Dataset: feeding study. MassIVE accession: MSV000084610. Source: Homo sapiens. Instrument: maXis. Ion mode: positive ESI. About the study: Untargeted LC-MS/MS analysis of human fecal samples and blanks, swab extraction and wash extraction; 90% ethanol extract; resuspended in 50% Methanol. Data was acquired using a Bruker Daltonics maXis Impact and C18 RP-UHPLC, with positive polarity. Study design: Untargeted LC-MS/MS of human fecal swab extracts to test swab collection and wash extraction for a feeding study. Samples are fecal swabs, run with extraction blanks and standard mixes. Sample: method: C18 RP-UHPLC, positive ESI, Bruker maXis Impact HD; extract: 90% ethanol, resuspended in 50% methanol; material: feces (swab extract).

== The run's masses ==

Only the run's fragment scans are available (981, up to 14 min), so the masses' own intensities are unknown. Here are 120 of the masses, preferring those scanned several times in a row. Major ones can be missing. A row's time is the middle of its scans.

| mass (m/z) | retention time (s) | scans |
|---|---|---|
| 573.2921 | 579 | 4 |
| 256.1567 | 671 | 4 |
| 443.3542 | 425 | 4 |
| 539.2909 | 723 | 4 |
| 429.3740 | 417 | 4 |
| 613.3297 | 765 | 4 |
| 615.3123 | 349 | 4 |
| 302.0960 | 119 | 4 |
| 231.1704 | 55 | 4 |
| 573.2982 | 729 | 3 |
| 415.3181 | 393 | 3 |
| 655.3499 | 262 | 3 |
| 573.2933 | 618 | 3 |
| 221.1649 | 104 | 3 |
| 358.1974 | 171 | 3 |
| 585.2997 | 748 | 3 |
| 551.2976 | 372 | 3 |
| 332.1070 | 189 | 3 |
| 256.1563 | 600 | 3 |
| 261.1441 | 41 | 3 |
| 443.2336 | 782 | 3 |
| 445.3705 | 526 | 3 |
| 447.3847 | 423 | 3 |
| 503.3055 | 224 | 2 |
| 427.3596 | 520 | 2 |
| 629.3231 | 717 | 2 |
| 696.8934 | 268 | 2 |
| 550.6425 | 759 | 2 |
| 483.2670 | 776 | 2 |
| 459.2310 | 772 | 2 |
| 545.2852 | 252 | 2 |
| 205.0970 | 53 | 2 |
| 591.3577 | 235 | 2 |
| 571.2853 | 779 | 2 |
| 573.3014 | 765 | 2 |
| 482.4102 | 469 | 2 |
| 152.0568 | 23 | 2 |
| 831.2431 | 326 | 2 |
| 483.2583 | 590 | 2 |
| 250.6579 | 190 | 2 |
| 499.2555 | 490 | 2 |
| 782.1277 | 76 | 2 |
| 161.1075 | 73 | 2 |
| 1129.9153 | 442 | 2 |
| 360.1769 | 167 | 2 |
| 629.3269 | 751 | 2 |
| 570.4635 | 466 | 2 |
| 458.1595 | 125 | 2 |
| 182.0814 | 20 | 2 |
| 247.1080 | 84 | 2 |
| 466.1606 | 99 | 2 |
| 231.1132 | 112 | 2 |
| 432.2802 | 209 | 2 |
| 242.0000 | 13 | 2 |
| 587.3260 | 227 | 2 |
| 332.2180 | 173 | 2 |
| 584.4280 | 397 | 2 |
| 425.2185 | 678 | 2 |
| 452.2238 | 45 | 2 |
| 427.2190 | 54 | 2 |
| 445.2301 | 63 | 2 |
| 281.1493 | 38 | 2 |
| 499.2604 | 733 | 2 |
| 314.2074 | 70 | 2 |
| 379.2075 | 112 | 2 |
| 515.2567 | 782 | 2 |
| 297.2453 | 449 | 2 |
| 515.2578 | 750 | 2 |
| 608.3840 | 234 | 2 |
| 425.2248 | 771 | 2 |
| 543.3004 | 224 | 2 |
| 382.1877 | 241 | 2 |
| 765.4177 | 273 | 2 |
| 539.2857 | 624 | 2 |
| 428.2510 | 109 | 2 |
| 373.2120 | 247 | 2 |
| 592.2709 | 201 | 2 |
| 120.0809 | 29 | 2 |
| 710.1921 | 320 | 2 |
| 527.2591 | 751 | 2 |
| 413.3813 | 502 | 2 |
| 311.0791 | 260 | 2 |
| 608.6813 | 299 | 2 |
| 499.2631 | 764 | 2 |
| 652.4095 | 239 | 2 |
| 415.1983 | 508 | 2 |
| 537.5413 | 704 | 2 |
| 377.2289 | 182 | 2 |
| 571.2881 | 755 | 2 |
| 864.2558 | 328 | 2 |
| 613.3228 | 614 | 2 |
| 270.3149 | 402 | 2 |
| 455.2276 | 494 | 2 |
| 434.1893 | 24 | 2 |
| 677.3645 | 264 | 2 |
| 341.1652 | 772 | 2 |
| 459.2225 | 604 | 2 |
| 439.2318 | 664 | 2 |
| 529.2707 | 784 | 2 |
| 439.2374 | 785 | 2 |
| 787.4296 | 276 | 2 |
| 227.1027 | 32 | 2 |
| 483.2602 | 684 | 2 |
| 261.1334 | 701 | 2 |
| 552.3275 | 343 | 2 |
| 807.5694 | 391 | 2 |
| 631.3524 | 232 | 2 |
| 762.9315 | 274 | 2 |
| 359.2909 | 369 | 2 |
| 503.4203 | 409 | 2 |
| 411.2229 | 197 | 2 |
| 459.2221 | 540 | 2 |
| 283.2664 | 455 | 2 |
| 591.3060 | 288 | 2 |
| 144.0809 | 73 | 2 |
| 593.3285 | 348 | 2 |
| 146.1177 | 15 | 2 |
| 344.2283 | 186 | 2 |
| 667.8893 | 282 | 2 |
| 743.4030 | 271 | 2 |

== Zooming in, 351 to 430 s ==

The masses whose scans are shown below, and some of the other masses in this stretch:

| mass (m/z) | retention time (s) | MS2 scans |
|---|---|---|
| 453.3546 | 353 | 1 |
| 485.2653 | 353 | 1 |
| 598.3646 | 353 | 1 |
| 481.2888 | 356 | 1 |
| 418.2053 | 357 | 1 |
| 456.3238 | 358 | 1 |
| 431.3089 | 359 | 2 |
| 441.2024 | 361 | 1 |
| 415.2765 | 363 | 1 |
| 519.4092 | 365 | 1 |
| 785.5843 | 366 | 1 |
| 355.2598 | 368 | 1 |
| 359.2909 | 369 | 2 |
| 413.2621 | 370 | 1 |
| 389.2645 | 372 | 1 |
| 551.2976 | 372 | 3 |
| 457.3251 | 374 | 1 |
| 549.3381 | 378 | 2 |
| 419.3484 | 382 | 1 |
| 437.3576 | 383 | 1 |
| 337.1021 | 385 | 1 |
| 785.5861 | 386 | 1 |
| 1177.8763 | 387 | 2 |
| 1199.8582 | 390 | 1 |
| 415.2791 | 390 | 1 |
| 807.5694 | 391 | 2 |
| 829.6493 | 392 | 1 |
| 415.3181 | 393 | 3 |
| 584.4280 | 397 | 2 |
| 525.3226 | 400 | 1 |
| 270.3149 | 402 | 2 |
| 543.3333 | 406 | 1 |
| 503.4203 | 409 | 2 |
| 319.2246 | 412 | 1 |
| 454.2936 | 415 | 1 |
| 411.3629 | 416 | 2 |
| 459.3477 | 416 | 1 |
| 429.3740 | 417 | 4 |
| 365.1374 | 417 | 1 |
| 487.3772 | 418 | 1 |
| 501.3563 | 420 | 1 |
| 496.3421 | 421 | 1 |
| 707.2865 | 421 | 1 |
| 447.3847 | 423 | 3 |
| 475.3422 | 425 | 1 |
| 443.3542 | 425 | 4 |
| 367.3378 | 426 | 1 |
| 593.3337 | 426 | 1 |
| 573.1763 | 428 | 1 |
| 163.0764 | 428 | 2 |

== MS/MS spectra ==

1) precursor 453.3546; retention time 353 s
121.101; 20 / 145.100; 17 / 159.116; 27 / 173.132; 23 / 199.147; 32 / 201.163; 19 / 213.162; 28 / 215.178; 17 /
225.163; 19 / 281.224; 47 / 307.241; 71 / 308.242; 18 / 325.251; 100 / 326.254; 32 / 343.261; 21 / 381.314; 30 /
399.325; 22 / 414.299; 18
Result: Composition C27H49O5+; not identified further.

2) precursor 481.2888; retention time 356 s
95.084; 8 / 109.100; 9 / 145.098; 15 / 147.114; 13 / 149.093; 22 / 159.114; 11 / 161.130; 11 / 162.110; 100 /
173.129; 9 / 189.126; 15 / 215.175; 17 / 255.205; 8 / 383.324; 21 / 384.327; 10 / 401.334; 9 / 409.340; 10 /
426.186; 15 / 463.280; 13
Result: Losses from the precursor: H2O to 463.280. No formula scored well. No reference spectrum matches.

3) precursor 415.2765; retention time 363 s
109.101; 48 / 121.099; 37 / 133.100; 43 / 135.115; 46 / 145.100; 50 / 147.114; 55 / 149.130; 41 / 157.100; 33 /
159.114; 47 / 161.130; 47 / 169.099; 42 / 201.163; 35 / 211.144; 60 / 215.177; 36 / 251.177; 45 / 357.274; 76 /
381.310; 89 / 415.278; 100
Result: Fragments with one fitting formula: 109.101 C8H13+. No formula scored well. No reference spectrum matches.

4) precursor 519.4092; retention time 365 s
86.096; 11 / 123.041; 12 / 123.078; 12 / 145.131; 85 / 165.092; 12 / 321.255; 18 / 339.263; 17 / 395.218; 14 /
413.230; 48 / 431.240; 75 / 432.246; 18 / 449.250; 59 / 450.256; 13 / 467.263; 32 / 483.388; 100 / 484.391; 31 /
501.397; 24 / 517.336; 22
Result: Losses from the precursor: H2O to 501.397, 2 H2O to 483.388. Fragments with one fitting formula: 86.096 C5H12N+. No formula scored well. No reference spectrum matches.

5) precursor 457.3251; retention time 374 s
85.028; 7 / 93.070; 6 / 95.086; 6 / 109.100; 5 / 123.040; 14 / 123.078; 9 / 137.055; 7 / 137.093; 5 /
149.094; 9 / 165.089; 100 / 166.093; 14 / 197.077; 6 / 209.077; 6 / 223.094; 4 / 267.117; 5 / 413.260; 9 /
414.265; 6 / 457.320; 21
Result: Fragments with one fitting formula: 95.086 C7H11+, 93.070 C7H9+. No formula scored well. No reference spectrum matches.

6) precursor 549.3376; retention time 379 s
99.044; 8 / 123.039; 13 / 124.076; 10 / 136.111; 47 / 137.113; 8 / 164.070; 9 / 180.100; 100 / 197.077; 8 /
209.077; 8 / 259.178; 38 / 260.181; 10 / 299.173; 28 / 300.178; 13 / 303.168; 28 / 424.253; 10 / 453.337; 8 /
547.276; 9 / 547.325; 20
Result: Fragments with one fitting formula: 124.076 C7H10NO+. No formula scored well. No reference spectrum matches.

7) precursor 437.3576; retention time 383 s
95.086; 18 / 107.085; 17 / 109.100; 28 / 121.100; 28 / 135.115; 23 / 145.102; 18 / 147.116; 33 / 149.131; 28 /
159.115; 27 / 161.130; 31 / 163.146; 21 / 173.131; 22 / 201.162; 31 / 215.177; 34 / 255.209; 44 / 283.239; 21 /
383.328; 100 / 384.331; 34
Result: Losses from the precursor: 3 H2O to 383.328. Fragments with one fitting formula: 145.102 C11H13+, 95.086 C7H11+. No formula scored well. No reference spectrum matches.

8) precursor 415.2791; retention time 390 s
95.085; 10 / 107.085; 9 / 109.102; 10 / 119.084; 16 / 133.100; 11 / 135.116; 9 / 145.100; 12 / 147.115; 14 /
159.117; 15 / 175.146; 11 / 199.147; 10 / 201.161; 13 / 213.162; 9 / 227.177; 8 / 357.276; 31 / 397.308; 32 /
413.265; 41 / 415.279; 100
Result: Composition C24H40NaO4+; not identified further. Estimated probability 1.00. Class: Steroids and steroid derivatives.
Annotated peaks: 95.085: C7H11+; 107.085: C8H11+; 109.102: C8H13+; 133.100: C10H13+; 145.100: C11H13+; 159.117: C12H15+; 357.276: C22H38NaO2+ loss of C2H2O2; 415.279: precursor

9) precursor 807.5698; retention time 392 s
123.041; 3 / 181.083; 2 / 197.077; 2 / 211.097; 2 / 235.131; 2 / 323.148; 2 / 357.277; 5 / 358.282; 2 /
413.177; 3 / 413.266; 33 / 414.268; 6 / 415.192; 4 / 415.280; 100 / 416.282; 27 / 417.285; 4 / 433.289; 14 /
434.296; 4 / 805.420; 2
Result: Composition C48H80NaO8+; not identified further. Estimated probability 1.00. Class: Steroids and steroid derivatives.
Annotated peaks: 415.280: C24H40NaO4+

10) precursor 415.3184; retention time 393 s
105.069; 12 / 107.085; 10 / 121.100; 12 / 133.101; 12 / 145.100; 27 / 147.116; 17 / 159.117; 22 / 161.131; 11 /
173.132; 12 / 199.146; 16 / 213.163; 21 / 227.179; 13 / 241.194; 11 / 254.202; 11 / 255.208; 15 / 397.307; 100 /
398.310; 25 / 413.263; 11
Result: Neutral formula C27H46O5 ([M+H-2H2O]+); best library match trihydroxycholestanoic acid, SMILES CC(CCCC(C)C1CCC2C3C(O)CC4CC(O)CCC4(C)C3CC(O)C12C)C(=O)O. Class: Steroids and steroid derivatives.
Annotated peaks: 105.069: C8H9+; 107.085: C8H11+; 121.100: C9H13+; 133.101: C10H13+; 145.100: C11H13+; 147.116: C11H15+; 159.117: C12H15+; 161.131: C12H17+; 173.132: C13H17+; 199.146: C15H19+; 213.163: C16H21+; 227.179: C17H23+; 241.194: C18H25+; 397.307: C27H41O2+ loss of H2O

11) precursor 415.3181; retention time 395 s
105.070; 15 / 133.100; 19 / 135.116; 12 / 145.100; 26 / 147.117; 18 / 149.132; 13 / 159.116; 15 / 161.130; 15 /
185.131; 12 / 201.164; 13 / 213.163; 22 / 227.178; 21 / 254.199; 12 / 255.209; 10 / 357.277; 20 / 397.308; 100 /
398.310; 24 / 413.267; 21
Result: [M+H-2H2O]+, C27H46O5, CC(CCCC(C)C1CCC2C3C(O)CC4CC(O)CCC4(C)C3CC(O)C12C)C(=O)O, trihydroxycholestanoic acid [level 2]. (Lipids and lipid-like molecules > Steroids and steroid derivatives).
Annotated peaks: 105.070: C8H9+; 133.100: C10H13+; 135.116: C10H15+; 145.100: C11H13+; 147.117: C11H15+; 149.132: C11H17+; 159.116: C12H15+; 201.164: C15H21+; 213.163: C16H21+; 227.178: C17H23+; 255.209: C19H27+; 397.308: C27H41O2+ loss of H2O

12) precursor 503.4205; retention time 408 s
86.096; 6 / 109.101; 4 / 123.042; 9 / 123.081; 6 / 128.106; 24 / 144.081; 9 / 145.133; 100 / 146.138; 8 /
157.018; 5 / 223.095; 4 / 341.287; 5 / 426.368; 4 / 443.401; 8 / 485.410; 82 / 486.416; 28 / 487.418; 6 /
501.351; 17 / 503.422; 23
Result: Ion C31H55N2O3+, likely [M+H]+ of C31H54N2O3; structure open. Estimated probability 0.93. Class: Steroids and steroid derivatives.
Annotated peaks: 86.096: C5H12N+; 109.101: C8H13+; 123.081: C8H11O+; 128.106: C7H14NO+; 144.081: C10H10N+; 145.133: C7H17N2O+; 443.401: C29H51N2O+ loss of C2H4O2; 485.410: C31H53N2O2+ loss of H2O; 503.422: precursor
Chance of each structure for C31H54N2O3 [M+H]+: CC(=O)NCCCCCNC(=O)CCC(C)C1CCC2C3CCC4CC(O)CCC4(C)C3CCC12C (in silico): 0.19; CC(=O)NCCCCCNC(=O)CCC(C)C1CCC2C3C(O)CC4CCCCC4(C)C3CCC12C (in silico): 0.04; none of these: 0.77

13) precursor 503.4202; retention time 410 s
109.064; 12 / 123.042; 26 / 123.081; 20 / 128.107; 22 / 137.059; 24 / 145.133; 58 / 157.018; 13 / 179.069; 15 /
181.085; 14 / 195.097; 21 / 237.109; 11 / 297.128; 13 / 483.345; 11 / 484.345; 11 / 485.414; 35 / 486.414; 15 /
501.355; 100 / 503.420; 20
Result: Ion C31H55N2O3+, likely [M+H]+ of C31H54N2O3; structure open. Estimated probability 0.90. Class: Steroids and steroid derivatives. This scan alone may not settle the call.
Annotated peaks: 109.064: C7H9O+; 123.081: C8H11O+; 128.107: C7H14NO+; 137.059: C8H9O2+; 145.133: C7H17N2O+; 179.069: C10H11O3+; 181.085: C10H13O3+; 485.414: C31H53N2O2+ loss of H2O; 503.420: precursor
Chance of each structure for C31H54N2O3 [M+H]+: CC(=O)NCCCCCNC(=O)CCC(C)C1CCC2C3CCC4CC(O)CCC4(C)C3CCC12C (in silico): 0.17; CC(=O)NCCCCCNC(=O)CCC(C)C1CCC2C3C(O)CC4CCCCC4(C)C3CCC12C (in silico): 0.04; none of these: 0.79

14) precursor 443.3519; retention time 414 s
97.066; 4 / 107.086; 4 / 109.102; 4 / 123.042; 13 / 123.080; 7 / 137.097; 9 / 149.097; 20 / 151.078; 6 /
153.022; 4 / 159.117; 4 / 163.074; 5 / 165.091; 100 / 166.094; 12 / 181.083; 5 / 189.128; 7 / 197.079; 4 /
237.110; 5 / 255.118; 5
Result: Best ion formula, uncertain: C29H47O3+. Estimated probability 0.87. Class: Prenol lipids.
Annotated peaks: 97.066: C6H9O+; 109.102: C8H13+; 123.080: C8H11O+; 137.097: C9H13O+; 149.097: C10H13O+; 165.091: C10H13O2+; 189.128: C13H17O+
Chance of each structure for C29H48O4 [M+H-H2O]+: 13'-carboxy-alpha-tocopherol, Cc1c(C)c2c(c(C)c1O)CCC(C)(CCCC(C)CCCC(C)CCCC(C)C(=O)O)O2: 0.23; none of these: 0.77

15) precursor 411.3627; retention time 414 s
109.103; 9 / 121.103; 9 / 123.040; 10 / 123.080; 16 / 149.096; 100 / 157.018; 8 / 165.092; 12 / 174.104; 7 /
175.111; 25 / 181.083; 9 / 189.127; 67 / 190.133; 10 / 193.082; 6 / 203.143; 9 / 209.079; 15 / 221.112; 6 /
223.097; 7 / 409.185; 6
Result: Composition C29H47O+; not identified further. Another ion of the same compound would help confirm this. Estimated probability 0.92.
Annotated peaks: 123.080: C8H11O+; 149.096: C10H13O+; 175.111: C12H15O+; 189.127: C13H17O+; 203.143: C14H19O+

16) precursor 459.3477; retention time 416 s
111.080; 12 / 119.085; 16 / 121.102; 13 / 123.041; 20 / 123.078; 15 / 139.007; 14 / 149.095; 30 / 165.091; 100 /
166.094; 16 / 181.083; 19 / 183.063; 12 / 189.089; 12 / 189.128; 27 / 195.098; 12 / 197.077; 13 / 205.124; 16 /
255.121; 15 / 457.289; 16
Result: Best ion formula, uncertain: C29H47O4+. Estimated probability 0.83. Class: Prenol lipids.
Annotated peaks: 111.080: C7H11O+; 119.085: C9H11+; 121.102: C9H13+; 149.095: C10H13O+; 165.091: C10H13O2+; 189.128: C13H17O+; 205.124: C13H17O2+

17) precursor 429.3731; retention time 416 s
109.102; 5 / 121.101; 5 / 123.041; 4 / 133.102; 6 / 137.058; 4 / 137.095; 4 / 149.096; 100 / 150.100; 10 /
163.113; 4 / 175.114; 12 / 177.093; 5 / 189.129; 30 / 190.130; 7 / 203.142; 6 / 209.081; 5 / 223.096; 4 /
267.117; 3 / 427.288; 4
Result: Formula candidates: C29H49O2+, score 0.71. Under C29H49O2+: fragment formulas: 203.142 C14H19O+, 189.129 C13H17O+, 149.096 C10H13O+, 133.102 C10H13+, 121.101 C9H13+, 109.102 C8H13+. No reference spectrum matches.

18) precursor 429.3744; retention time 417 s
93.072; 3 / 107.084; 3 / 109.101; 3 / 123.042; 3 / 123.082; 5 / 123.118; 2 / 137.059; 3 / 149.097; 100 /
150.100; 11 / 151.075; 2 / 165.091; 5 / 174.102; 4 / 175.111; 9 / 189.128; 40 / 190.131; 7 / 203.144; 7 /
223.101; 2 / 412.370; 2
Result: Composition C29H49O2+; not identified further. Estimated probability 1.00. Class: Prenol lipids.
Annotated peaks: 123.082: C8H11O+; 149.097: C10H13O+; 165.091: C10H13O2+; 175.111: C12H15O+; 189.128: C13H17O+; 203.144: C14H19O+
Chance of each structure for C29H48O2 [M+H]+: CC(C)=CCCC(C)CCCC(C)CCCC1(C)CCc2c(C)c(O)c(C)c(C)c2O1: 0.09; Cc1cc(C)c2c(c1C)OC(C)(CCCC(C)CCCC(C)CCCC1(C)CO1)CC2 (in silico): 0.06; Cc1cc(C)c2c(c1C)OC(C)(CCCC(C)CCCC(C)CCCC(C)C=O)CC2 (in silico): 0.04; none of these: 0.81

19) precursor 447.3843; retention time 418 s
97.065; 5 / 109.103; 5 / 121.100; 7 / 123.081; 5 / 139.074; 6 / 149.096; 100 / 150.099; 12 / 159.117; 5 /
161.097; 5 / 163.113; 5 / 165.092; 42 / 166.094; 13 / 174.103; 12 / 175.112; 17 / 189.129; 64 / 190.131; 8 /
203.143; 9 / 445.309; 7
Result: Ion C29H51O3+, likely [M+H]+ of C29H50O3; structure open. Estimated probability 0.90. Class: Prenol lipids.
Annotated peaks: 97.065: C6H9O+; 121.100: C9H13+; 123.081: C8H11O+; 139.074: C8H11O2+; 149.096: C10H13O+; 159.117: C12H15+; 161.097: C11H13O+; 165.092: C10H13O2+; 175.112: C12H15O+; 189.129: C13H17O+; 203.143: C14H19O+
Chance of each structure for C29H50O3 [M+H]+: 13-hydroxy-alpha-tocopherol, Cc1c(C)c2c(c(C)c1O)CCC(C)(CCCC(C)CCCC(C)CCCC(C)CO)O2: 0.07; Cc1c(C)c2c(c(C)c1O)CCC(C)(CCCC(C)CCCC(C)CCCC(C)(C)O)O2: 0.05; Tocopherylquinone, CC1=C(C)C(=O)C(CCC(C)(O)CCCC(C)CCCC(C)CCCC(C)C)=C(C)C1=O: 0.03; none of these: 0.85

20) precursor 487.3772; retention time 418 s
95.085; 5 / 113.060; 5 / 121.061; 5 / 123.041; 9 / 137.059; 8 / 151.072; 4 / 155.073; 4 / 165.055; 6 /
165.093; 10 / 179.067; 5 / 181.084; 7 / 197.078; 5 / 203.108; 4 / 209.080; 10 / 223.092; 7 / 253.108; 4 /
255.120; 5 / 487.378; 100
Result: No formula scored well. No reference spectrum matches.

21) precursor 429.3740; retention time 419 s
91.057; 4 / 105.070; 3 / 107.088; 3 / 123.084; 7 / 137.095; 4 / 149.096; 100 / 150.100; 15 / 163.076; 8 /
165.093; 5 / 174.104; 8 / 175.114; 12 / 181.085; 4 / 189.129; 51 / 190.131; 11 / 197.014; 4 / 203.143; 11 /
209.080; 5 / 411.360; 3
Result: Composition C29H49O2+; not identified further. Estimated probability 1.00. Class: Prenol lipids.
Annotated peaks: 149.096: C10H13O+; 163.076: C10H11O2+; 189.129: C13H17O+; 203.143: C14H19O+
Chance of each structure for C29H48O2 [M+H]+: CC(C)=CCCC(C)CCCC(C)CCCC1(C)CCc2c(C)c(O)c(C)c(C)c2O1: 0.09; Cc1cc(C)c2c(c1C)OC(C)(CCCC(C)CCCC(C)CCCC1(C)CO1)CC2 (in silico): 0.06; Cc1cc(C)c2c(c1C)OC(C)(CCCC(C)CCCC(C)CCCC(C)C=O)CC2 (in silico): 0.04; none of these: 0.81

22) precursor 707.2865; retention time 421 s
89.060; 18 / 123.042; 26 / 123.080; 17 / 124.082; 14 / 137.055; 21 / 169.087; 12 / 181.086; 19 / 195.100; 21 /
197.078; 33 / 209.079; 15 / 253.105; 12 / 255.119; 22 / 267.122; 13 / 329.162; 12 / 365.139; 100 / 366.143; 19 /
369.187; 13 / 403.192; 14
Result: Fragments with one fitting formula: 89.060 C4H9O2+. No formula scored well. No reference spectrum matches.

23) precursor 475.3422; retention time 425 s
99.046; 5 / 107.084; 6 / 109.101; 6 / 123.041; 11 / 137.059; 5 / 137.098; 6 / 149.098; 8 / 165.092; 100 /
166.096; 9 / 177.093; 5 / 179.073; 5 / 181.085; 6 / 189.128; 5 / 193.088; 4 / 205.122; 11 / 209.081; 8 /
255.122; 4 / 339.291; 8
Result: Best ion formula, uncertain: C29H47O5+. Estimated probability 0.79.
Annotated peaks: 107.084: C8H11+; 109.101: C8H13+; 137.059: C8H9O2+; 165.092: C10H13O2+; 181.085: C10H13O3+; 189.128: C13H17O+; 205.122: C13H17O2+; 209.081: C11H13O4+; 255.122: C13H19O5+; 339.291: C21H39O3+

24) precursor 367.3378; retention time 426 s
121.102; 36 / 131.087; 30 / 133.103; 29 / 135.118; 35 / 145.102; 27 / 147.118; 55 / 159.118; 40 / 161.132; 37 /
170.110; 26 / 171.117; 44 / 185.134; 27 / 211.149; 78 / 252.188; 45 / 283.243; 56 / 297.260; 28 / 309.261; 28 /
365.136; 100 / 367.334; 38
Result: Fragments with one fitting formula: 171.117 C13H15+, 161.132 C12H17+, 159.118 C12H15+, 147.118 C11H15+, 145.102 C11H13+, 135.118 C10H15+, 131.087 C10H11+, 121.102 C9H13+. No formula scored well. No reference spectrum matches.

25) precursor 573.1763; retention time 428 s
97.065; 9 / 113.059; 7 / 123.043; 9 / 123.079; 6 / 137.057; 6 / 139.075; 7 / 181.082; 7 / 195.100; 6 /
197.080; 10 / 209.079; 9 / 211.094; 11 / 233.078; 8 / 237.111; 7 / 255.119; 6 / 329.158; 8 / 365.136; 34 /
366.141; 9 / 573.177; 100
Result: [M+Na]+ of C28H30N4O6S; a weak lead is COc1cc(C(CC(=O)O)c2ccc(C)c(CN3CC(C)Oc4ccccc4S3(=O)=O)c2)cc2nnn(C)c12 or something close to it. Estimated probability 0.50.
Annotated peaks: 97.065: C6H9O+; 113.059: C6H9O2+; 137.057: C6H10NaO2+; 139.075: C8H11O2+; 573.177: precursor
Chance of each structure for C28H30N4O6S [M+Na]+: COc1cc(C(CC(=O)O)c2ccc(C)c(CN3CC(C)Oc4ccccc4S3(=O)=O)c2)cc2nnn(C)c12: 0.40; none of these: 0.60

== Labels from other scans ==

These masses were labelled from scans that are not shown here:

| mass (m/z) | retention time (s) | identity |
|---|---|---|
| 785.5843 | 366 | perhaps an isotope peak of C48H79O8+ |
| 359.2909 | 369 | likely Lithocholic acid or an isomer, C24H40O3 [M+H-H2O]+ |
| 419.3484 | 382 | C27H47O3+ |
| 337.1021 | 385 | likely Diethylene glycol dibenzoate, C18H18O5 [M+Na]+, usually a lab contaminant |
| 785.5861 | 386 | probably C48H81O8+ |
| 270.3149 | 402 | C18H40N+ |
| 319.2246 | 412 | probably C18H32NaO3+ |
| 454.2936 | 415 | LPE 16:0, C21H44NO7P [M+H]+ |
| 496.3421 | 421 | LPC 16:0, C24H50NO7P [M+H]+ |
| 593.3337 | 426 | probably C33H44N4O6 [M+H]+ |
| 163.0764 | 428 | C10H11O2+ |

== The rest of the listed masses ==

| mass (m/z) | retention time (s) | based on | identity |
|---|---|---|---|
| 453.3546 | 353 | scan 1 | probably C27H49O5+ |
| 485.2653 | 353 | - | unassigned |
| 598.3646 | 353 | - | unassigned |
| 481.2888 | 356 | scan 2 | unassigned |
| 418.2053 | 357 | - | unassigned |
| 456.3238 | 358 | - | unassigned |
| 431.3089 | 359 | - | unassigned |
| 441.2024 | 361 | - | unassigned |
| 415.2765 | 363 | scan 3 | unassigned |
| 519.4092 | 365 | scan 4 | unassigned |
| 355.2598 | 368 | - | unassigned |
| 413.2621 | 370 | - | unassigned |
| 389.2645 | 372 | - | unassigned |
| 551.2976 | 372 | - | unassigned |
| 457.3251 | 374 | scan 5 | unassigned |
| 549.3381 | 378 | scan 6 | unassigned |
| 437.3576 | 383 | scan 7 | unassigned |
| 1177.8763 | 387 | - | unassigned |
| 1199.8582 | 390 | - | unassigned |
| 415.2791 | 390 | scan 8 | C24H40NaO4+ |
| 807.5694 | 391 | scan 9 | C48H80NaO8+ |
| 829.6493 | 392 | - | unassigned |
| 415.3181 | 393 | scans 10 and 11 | putatively trihydroxycholestanoic acid, C27H46O5 [M+H-2H2O]+ |
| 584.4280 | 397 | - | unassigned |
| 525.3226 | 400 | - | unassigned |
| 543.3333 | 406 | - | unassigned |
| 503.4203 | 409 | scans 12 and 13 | probably C31H54N2O3 [M+H]+ |
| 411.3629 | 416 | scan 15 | probably C29H47O+ |
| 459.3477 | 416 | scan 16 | tentatively C29H47O4+ |
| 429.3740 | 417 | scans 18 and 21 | C29H49O2+ |
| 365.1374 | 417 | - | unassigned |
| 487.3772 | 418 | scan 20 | unassigned |
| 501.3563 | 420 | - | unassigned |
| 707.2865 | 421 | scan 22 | unassigned |
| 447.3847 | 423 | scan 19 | probably C29H50O3 [M+H]+ |
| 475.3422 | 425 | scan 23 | tentatively C29H47O5+ |
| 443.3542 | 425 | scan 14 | tentatively C29H47O3+ |
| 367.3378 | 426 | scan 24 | unassigned |
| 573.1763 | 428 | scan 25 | tentatively COc1cc(C(CC(=O)O)c2ccc(C)c(CN3CC(C)Oc4ccccc4S3(=O)=O)c2)cc2nnn(C)c12 or an isomer, C28H30N4O6S [M+Na]+ |